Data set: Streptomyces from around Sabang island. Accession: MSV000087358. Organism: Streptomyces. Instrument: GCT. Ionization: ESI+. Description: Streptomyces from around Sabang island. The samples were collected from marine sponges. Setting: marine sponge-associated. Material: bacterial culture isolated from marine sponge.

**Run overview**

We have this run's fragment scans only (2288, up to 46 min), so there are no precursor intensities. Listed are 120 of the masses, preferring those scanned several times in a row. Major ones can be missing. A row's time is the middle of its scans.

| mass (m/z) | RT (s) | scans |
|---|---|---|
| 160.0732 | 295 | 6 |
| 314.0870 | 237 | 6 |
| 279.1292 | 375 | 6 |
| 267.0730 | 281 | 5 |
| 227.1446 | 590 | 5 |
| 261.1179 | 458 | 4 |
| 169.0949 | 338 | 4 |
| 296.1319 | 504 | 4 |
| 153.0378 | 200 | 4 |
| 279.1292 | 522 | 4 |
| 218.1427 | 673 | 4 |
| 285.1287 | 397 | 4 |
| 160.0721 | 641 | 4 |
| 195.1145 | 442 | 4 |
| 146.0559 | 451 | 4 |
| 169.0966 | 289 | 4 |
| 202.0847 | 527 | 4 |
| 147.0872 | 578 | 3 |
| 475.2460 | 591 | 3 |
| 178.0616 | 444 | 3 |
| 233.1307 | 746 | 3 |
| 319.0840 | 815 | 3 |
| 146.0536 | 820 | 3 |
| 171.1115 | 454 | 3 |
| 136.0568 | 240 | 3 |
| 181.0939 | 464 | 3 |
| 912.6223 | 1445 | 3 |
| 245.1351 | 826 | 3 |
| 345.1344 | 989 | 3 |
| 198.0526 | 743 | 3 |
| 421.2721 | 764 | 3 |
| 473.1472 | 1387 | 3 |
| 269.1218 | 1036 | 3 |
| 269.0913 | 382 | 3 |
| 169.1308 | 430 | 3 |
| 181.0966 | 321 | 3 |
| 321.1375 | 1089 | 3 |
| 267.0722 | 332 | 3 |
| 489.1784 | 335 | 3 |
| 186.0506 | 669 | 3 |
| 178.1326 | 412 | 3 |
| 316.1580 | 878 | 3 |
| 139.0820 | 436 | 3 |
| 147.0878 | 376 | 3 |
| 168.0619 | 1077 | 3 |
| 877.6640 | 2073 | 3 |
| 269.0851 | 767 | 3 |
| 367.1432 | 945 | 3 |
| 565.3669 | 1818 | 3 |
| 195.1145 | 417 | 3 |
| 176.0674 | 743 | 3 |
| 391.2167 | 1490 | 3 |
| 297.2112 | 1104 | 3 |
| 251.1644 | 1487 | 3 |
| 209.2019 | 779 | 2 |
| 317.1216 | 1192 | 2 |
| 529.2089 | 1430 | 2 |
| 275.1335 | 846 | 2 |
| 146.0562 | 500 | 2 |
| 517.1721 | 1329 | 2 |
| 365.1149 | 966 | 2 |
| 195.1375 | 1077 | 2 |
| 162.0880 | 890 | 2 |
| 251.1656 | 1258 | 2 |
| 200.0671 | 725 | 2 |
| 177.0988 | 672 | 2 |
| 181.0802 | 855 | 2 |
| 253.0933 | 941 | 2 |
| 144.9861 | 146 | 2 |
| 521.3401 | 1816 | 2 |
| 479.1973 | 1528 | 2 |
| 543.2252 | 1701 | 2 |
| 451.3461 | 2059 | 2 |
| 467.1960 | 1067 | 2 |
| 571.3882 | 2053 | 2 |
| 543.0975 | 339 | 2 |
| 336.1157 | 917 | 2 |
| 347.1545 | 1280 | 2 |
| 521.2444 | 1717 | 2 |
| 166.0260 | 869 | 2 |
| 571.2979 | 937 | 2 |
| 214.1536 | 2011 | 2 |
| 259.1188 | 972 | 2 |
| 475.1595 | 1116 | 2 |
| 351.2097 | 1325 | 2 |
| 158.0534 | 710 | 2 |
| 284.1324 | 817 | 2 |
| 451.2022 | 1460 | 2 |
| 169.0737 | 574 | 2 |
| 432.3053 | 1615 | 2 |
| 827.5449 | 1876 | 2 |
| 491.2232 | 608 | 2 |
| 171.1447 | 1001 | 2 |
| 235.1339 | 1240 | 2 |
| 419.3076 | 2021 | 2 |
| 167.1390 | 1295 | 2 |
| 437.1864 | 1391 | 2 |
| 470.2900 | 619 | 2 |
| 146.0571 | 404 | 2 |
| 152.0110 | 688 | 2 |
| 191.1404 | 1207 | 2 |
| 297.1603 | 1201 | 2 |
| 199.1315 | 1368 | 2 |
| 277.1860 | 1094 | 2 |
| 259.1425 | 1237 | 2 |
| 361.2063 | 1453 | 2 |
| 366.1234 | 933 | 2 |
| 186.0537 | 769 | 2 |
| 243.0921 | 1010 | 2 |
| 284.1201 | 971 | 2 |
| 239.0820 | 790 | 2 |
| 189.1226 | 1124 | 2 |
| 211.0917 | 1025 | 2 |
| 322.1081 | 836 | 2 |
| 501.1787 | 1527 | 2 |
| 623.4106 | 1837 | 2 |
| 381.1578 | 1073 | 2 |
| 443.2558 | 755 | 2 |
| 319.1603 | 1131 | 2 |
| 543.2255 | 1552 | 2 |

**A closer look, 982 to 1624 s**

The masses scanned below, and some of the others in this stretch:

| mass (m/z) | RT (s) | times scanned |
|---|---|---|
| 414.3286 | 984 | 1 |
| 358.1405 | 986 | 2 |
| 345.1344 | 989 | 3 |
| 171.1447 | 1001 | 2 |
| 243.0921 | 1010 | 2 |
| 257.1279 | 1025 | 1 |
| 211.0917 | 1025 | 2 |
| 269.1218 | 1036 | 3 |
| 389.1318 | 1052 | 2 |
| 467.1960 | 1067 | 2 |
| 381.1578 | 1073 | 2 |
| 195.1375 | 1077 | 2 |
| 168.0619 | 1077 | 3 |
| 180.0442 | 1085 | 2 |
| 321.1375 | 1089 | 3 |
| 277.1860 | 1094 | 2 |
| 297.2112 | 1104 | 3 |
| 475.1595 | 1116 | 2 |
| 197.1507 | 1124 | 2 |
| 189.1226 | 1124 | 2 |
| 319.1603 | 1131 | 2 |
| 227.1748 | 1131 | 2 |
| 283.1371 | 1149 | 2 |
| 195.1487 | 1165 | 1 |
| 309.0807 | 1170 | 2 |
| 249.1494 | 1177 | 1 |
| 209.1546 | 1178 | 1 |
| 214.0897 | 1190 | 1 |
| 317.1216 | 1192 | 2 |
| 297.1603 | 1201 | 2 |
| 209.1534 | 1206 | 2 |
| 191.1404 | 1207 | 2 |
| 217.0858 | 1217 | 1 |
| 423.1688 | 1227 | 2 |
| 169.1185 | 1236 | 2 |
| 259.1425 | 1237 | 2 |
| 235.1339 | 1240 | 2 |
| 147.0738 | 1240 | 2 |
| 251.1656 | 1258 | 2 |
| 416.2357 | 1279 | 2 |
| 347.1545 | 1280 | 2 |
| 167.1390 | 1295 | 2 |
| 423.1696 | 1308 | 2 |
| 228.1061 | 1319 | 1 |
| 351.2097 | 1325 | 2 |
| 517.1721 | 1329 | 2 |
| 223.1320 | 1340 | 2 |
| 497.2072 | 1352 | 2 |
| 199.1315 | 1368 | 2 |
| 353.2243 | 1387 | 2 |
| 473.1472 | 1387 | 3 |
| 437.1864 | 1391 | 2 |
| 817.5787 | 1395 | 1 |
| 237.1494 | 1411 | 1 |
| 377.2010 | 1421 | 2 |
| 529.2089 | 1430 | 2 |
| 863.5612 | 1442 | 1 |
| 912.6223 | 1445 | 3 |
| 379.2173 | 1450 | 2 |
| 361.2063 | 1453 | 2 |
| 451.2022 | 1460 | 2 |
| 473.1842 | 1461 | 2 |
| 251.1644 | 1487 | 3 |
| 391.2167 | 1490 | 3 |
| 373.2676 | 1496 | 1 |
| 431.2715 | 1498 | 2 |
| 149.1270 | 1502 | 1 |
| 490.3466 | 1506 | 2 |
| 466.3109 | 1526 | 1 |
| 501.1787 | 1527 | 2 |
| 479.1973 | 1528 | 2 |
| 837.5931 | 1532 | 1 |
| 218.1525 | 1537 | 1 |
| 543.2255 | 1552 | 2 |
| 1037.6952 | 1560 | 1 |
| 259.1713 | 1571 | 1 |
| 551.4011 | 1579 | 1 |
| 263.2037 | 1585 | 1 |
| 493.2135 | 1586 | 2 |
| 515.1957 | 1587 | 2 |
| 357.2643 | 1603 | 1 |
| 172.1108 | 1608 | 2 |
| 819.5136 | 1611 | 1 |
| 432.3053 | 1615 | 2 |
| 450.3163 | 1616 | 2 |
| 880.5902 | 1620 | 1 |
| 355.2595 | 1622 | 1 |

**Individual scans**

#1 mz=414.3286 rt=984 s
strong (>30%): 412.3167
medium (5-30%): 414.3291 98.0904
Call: Tentative composition C27H42NO2+. The selected precursor is its M+2 isotope peak.

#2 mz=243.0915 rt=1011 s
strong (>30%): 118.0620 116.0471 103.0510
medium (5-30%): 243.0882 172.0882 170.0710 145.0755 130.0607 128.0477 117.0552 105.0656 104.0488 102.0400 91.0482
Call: Composition C12H11N4O2+; not identified further.

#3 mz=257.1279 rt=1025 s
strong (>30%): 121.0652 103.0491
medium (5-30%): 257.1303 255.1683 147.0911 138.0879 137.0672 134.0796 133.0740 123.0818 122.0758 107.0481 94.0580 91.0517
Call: Tentative composition C15H17N2O2+. Confidence 0.78.
Peak formulas, by exact mass:
  257.1303 = C15H17N2O2+ precursor
  147.0911 = C9H11N2+ (C6H6O2 lost)
  121.0652 = C8H9O+ (C7H8N2O lost)
  107.0481 = C7H7O+ (C8H10N2O lost)
  103.0491 = C3H7N2O2+ (C12H10 lost)
  91.0517 = C2H7N2O2+ (C13H10 lost)

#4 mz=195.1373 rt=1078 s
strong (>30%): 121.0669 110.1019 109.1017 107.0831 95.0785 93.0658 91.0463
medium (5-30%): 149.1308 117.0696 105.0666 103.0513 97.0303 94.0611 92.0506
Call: Tentative composition C12H19O2+. Much of the strong signal is not assigned to this ion.

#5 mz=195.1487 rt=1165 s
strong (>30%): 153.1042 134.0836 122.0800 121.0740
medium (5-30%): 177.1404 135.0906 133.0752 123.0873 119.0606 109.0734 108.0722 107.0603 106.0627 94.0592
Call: Tentative composition C11H19N2O+. Much of the strong signal is not assigned to this ion.

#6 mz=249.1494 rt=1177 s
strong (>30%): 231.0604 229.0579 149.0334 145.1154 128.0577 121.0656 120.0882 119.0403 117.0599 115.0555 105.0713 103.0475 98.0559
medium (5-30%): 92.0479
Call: Tentative composition C15H21O3+. Much of the strong signal is not assigned to this ion.

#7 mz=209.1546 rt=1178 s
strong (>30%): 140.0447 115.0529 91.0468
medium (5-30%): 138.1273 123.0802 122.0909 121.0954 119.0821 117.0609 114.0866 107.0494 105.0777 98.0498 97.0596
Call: Tentative composition C13H21O2+. The call may need more than this one scan. Much of the strong signal is not assigned to this ion.

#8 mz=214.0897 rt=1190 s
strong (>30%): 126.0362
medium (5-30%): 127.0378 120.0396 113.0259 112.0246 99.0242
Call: Tentative composition C10H16NO2S+. Confidence 0.57.
Peak formulas, by exact mass:
  126.0362 = C6H8NS+ (C4H8O2 lost)
Possible structures for C10H15NO2S [M+H]+ (probability):
  2-(4-Methylthiazol-5-yl)ethyl butyrate, CCCC(=O)OCCc1scnc1C: 32%
  2-(5-methyl-1,3-thiazol-4-yl)ethyl 2-methylpropanoate, Cc1scnc1CCOC(=O)C(C)C: 7%
  2-(4-methyl-1,3-thiazol-5-yl)ethyl 2-methylpropanoate, Cc1ncsc1CCOC(=O)C(C)C: 5%
  other: 56%

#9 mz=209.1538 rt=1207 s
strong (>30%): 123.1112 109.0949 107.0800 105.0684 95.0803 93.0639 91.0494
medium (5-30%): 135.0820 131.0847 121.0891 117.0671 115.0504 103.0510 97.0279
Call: Tentative composition C13H21O2+. The call may need more than this one scan. Much of the strong signal is not assigned to this ion.

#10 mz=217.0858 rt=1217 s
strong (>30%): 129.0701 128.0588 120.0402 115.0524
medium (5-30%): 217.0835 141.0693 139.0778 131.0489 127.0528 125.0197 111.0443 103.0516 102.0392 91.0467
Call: Tentative composition C13H13O3+. Much of the strong signal is not assigned to this ion.

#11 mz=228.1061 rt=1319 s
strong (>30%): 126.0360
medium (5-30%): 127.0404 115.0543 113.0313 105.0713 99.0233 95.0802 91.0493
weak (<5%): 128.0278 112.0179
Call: Tentative composition C11H18NO2S+. Confidence 0.55.
Peak formulas, by exact mass:
  126.0360 = C6H8NS+ (C5H10O2 lost)
  115.0543 = C9H7+
  105.0713 = C8H9+ (C3H9NO2S lost)

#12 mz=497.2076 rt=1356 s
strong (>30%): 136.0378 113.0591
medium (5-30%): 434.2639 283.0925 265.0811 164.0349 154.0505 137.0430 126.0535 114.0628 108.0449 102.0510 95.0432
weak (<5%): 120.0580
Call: Tentative composition C23H33N2O10+. Confidence 0.56.
Peak formulas, by exact mass:
  283.0925 = C12H15N2O6+
  265.0811 = C12H13N2O5+
  164.0349 = C8H6NO3+
  154.0505 = C7H8NO3+
  126.0535 = C6H8NO2+
  113.0591 = C6H9O2+
  108.0449 = C6H6NO+

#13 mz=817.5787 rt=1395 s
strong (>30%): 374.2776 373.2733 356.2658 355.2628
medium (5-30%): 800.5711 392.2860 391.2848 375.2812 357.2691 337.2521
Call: Tentative composition C48H81O10+. Confidence 0.72.
Peak formulas, by exact mass:
  391.2848 = C24H39O4+
  373.2733 = C24H37O3+
  355.2628 = C24H35O2+
  337.2521 = C24H33O+

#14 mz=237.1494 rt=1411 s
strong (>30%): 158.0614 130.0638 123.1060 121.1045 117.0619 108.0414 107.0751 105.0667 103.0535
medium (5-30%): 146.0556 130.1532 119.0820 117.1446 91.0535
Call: Tentative composition C14H21O3+. Much of the strong signal is not assigned to this ion.

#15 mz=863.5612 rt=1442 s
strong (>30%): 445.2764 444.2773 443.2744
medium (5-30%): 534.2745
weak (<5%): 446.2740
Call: Tentative composition C50H80NaO10+. Confidence 0.54.

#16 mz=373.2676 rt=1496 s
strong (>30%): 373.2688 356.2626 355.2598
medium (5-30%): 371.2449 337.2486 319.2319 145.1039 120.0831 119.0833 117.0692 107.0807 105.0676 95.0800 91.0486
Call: Tentative composition C19H37N2O5+. Confidence 0.58.
Peak formulas, by exact mass:
  373.2688 = C19H37N2O5+ precursor
  355.2598 = C19H35N2O4+ (H2O lost)
  337.2486 = C19H33N2O3+ (2 H2O lost)
  119.0833 = C4H11N2O2+
  117.0692 = C9H9+
  107.0807 = C3H11N2O2+
  105.0676 = C3H9N2O2+
  91.0486 = C2H7N2O2+
Possible structures for C19H36N2O5 [M+H]+ (probability):
  Lipoxamycin, CC(C)CCCC(=O)CCCCCCC(=O)CCN(O)C(=O)C(N)CO: 43%
  other: 57%

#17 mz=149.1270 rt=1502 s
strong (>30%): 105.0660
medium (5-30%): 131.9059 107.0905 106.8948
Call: Tentative composition C6H17N2O2+. Confidence 0.51.
Peak formulas, by exact mass:
  105.0660 = C3H9N2O2+ (C3H8 lost)

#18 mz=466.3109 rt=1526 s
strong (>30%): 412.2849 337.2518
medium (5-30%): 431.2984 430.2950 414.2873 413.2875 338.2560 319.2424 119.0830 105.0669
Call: [M+H]+ of C26H43NO6; best candidate, uncertain: glycocholic acid, CC(CCC(=O)NCC(=O)O)C1CCC2C3C(O)CC4CC(O)CCC4(C)C3CC(O)C12C. Confidence 0.58.
Peak formulas, by exact mass:
  430.2950 = C26H40NO4+ (2 H2O lost)
  412.2849 = C26H38NO3+ (3 H2O lost)
  337.2518 = C24H33O+
  319.2424 = C24H31+
Possible structures for C26H43NO6 [M+H]+ (probability):
  glycocholic acid, CC(CCC(=O)NCC(=O)O)C1CCC2C3C(O)CC4CC(O)CCC4(C)C3CC(O)C12C: 58%
  CC(CCC(=O)NCC(=O)O)C1CCC2C3(O)CCC4CC(O)CCC4(C)C3CC(O)C12C: 12%
  other: 30%

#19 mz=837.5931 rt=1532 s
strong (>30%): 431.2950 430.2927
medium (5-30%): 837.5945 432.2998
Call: C48H82N2NaO8+; most likely C24H41NO4 as [2M+Na]+. No structure assigned. Another ion of the same compound would help confirm this. Confidence 0.75.

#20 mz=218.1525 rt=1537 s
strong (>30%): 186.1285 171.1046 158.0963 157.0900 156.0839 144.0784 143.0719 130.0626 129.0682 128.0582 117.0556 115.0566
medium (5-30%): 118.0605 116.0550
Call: Tentative composition C14H20NO+. Much of the strong signal is not assigned to this ion.

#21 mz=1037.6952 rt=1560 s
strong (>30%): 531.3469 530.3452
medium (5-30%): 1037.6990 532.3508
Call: Composition C58H98N2NaO12+; not identified further. Another ion of the same compound would help confirm this. Much of the strong signal is not assigned to this ion.

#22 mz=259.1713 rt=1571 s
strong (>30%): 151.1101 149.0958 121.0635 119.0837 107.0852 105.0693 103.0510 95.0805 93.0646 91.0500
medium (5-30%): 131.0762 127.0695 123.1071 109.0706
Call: Tentative composition C17H23O2+. Much of the strong signal is not assigned to this ion.

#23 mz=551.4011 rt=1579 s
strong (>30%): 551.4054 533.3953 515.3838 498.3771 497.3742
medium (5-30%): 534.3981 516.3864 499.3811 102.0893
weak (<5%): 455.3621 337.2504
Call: C31H55N2O6+; most likely C31H54N2O6 as [M+H]+. No structure assigned. Confidence 0.87.
Peak formulas, by exact mass:
  551.4054 = C31H55N2O6+ precursor
  533.3953 = C31H53N2O5+ (H2O lost)
  515.3838 = C31H51N2O4+ (2 H2O lost)
  497.3742 = C31H49N2O3+ (3 H2O lost)
  455.3621 = C29H47N2O2+
  337.2504 = C19H33N2O3+
Possible structures for C31H54N2O6 [M+H]+ (probability):
  Murecholamide, CC(=O)N(O)CCCCCNC(=O)CCC(C)C1CCC2C3C(O)CC4CC(O)CCC4(C)C3CC(O)C12C: 49%
  other: 51%

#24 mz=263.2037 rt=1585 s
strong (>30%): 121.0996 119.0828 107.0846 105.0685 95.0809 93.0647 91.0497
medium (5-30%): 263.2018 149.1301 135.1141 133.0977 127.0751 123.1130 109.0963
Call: Tentative composition C17H27O2+. Much of the strong signal is not assigned to this ion.

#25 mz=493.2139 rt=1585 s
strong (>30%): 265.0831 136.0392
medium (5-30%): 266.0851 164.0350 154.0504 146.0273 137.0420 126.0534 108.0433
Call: Tentative composition C24H33N2O9+. Confidence 0.65.
Peak formulas, by exact mass:
  265.0831 = C12H13N2O5+
  164.0350 = C8H6NO3+
  154.0504 = C7H8NO3+
  136.0392 = C7H6NO2+
  126.0534 = C6H8NO2+
  108.0433 = C6H6NO+

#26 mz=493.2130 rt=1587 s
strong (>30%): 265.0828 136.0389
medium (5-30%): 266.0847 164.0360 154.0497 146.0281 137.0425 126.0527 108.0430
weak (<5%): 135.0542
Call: Tentative composition C24H33N2O9+. Confidence 0.65.
Peak formulas, by exact mass:
  265.0828 = C12H13N2O5+
  164.0360 = C8H6NO3+
  154.0497 = C7H8NO3+
  136.0389 = C7H6NO2+
  135.0542 = C7H7N2O+
  108.0430 = C6H6NO+

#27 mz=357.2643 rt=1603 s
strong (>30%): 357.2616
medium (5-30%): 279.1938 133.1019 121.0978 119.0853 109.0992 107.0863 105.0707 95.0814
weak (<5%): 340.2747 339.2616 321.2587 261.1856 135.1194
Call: Tentative composition C20H37O5+.

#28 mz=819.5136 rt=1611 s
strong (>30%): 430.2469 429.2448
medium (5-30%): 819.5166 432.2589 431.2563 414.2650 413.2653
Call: Tentative composition C48H76KO8+. Another ion of the same compound would help confirm this. Confidence 0.54.

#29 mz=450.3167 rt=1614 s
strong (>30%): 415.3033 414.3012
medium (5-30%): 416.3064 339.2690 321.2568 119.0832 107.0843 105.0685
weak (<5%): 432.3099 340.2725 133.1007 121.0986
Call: Likely glycodeoxycholic acid, CC(CCC(=O)NCC(=O)O)C1CCC2C3CCC4CC(O)CCC4(C)C3CC(O)C12C (C26H43NO5, [M+H]+). Confidence 0.70.
Peak formulas, by exact mass:
  432.3099 = C26H42NO4+ (H2O lost)
  414.3012 = C26H40NO3+ (2 H2O lost)
  339.2690 = C24H35O+
  321.2568 = C24H33+
  133.1007 = C10H13+
  107.0843 = C8H11+
  105.0685 = C8H9+
Possible structures for C26H43NO5 [M+H]+ (probability):
  glycodeoxycholic acid, CC(CCC(=O)NCC(=O)O)C1CCC2C3CCC4CC(O)CCC4(C)C3CC(O)C12C: 70%
  Glycoursodeoxycholic acid, CC(CCC(=O)NCC(=O)O)C1CCC2C3C(O)CC4CC(O)CCC4(C)C3CCC12C: 5%
  other: 25%

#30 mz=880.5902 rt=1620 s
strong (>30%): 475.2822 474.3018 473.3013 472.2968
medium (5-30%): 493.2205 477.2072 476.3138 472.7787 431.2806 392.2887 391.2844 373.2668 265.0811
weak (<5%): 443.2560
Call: Tentative composition C50H83NNaO10+. Another ion of the same compound would help confirm this. Confidence 0.76.
Peak formulas, by exact mass:
  493.2205 = C27H34NaO7+

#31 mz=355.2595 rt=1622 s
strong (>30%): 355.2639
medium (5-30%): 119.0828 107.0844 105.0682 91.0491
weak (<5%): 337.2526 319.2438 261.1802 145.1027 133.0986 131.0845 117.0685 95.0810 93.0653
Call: Tentative composition C24H35O2+.

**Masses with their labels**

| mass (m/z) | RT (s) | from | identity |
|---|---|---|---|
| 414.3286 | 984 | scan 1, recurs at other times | perhaps an isotope peak of C27H42NO2+ (perhaps background, or a peak's tail) |
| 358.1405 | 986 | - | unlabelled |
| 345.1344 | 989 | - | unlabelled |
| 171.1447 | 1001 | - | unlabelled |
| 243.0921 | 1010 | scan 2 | probably C12H11N4O2+ |
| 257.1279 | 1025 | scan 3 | tentatively C15H17N2O2+ |
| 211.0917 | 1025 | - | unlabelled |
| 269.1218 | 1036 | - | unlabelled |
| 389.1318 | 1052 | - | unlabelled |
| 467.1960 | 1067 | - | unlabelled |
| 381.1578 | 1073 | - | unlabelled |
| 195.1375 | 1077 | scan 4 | tentatively C12H19O2+ (the spectrum may be mixed) |
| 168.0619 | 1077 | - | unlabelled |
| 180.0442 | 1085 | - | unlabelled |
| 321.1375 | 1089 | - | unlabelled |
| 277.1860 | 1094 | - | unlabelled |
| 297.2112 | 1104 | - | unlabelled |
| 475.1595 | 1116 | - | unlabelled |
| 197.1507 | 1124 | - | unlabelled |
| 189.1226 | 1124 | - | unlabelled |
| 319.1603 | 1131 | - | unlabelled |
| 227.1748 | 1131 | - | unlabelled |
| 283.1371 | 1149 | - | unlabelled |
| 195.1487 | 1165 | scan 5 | tentatively C11H19N2O+ (the spectrum may be mixed) |
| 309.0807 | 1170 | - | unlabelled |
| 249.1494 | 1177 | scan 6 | tentatively C15H21O3+ (the spectrum may be mixed) |
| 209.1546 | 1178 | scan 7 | tentatively C13H21O2+ (the spectrum may be mixed) |
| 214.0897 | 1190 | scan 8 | tentatively C10H16NO2S+ |
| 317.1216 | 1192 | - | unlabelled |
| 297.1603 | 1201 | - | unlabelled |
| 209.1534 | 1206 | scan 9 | tentatively C13H21O2+ (the spectrum may be mixed) |
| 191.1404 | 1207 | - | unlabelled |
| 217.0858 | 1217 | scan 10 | tentatively C13H13O3+ (the spectrum may be mixed) |
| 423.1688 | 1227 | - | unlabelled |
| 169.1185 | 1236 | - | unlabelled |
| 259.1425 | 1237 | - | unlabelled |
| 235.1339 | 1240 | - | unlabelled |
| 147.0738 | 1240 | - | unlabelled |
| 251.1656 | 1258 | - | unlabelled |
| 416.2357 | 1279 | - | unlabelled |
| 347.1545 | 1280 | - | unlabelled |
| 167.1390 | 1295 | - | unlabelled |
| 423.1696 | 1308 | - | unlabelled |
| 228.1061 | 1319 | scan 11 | tentatively C11H18NO2S+ |
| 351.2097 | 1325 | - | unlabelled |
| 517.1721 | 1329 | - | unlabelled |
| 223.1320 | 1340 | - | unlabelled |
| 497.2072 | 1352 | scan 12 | tentatively C23H33N2O10+ |
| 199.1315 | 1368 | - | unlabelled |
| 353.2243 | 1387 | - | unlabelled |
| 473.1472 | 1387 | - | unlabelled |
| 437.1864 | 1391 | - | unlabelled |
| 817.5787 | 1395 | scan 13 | tentatively C48H81O10+ |
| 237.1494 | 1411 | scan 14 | tentatively C14H21O3+ (the spectrum may be mixed) |
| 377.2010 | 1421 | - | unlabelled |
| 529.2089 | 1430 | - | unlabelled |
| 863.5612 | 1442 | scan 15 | tentatively C50H80NaO10+ |
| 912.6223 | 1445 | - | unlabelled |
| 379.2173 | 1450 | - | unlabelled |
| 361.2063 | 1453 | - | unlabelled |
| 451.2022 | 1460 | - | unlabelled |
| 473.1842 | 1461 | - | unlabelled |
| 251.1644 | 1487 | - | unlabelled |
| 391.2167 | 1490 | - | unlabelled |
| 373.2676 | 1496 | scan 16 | tentatively C19H37N2O5+ |
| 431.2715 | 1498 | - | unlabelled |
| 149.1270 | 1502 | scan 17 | tentatively C6H17N2O2+ |
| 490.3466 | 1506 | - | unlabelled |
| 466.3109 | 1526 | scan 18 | tentatively glycocholic acid, C26H43NO6 [M+H]+ |
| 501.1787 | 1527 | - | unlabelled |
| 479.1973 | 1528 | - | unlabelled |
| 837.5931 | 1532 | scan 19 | probably C24H41NO4 [2M+Na]+ |
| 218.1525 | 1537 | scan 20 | tentatively C14H20NO+ (the spectrum may be mixed) |
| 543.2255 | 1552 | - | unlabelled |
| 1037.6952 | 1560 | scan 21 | probably C58H98N2NaO12+ (the spectrum may be mixed) |
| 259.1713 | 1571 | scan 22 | tentatively C17H23O2+ (the spectrum may be mixed) |
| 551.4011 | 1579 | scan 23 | probably C31H54N2O6 [M+H]+ |
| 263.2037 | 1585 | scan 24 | tentatively C17H27O2+ (the spectrum may be mixed) |
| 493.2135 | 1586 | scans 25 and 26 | tentatively C24H33N2O9+ |
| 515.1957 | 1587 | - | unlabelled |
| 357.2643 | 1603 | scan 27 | tentatively C20H37O5+ |
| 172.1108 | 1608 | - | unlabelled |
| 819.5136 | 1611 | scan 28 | tentatively C48H76KO8+ |
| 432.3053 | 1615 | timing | probably [M+H-H2O]+ of the molecule that gives 450.3163 (likely glycodeoxycholic acid) |
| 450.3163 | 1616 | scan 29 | likely glycodeoxycholic acid, C26H43NO5 [M+H]+ |
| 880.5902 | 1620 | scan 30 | tentatively C50H83NNaO10+ |
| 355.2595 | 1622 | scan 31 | tentatively C24H35O2+ |

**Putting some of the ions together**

- At 1616 s, 2 masses probably come from one molecule, likely glycodeoxycholic acid (C26H43NO5): 450.3163 [M+H]+ and 432.3053 [M+H-H2O]+.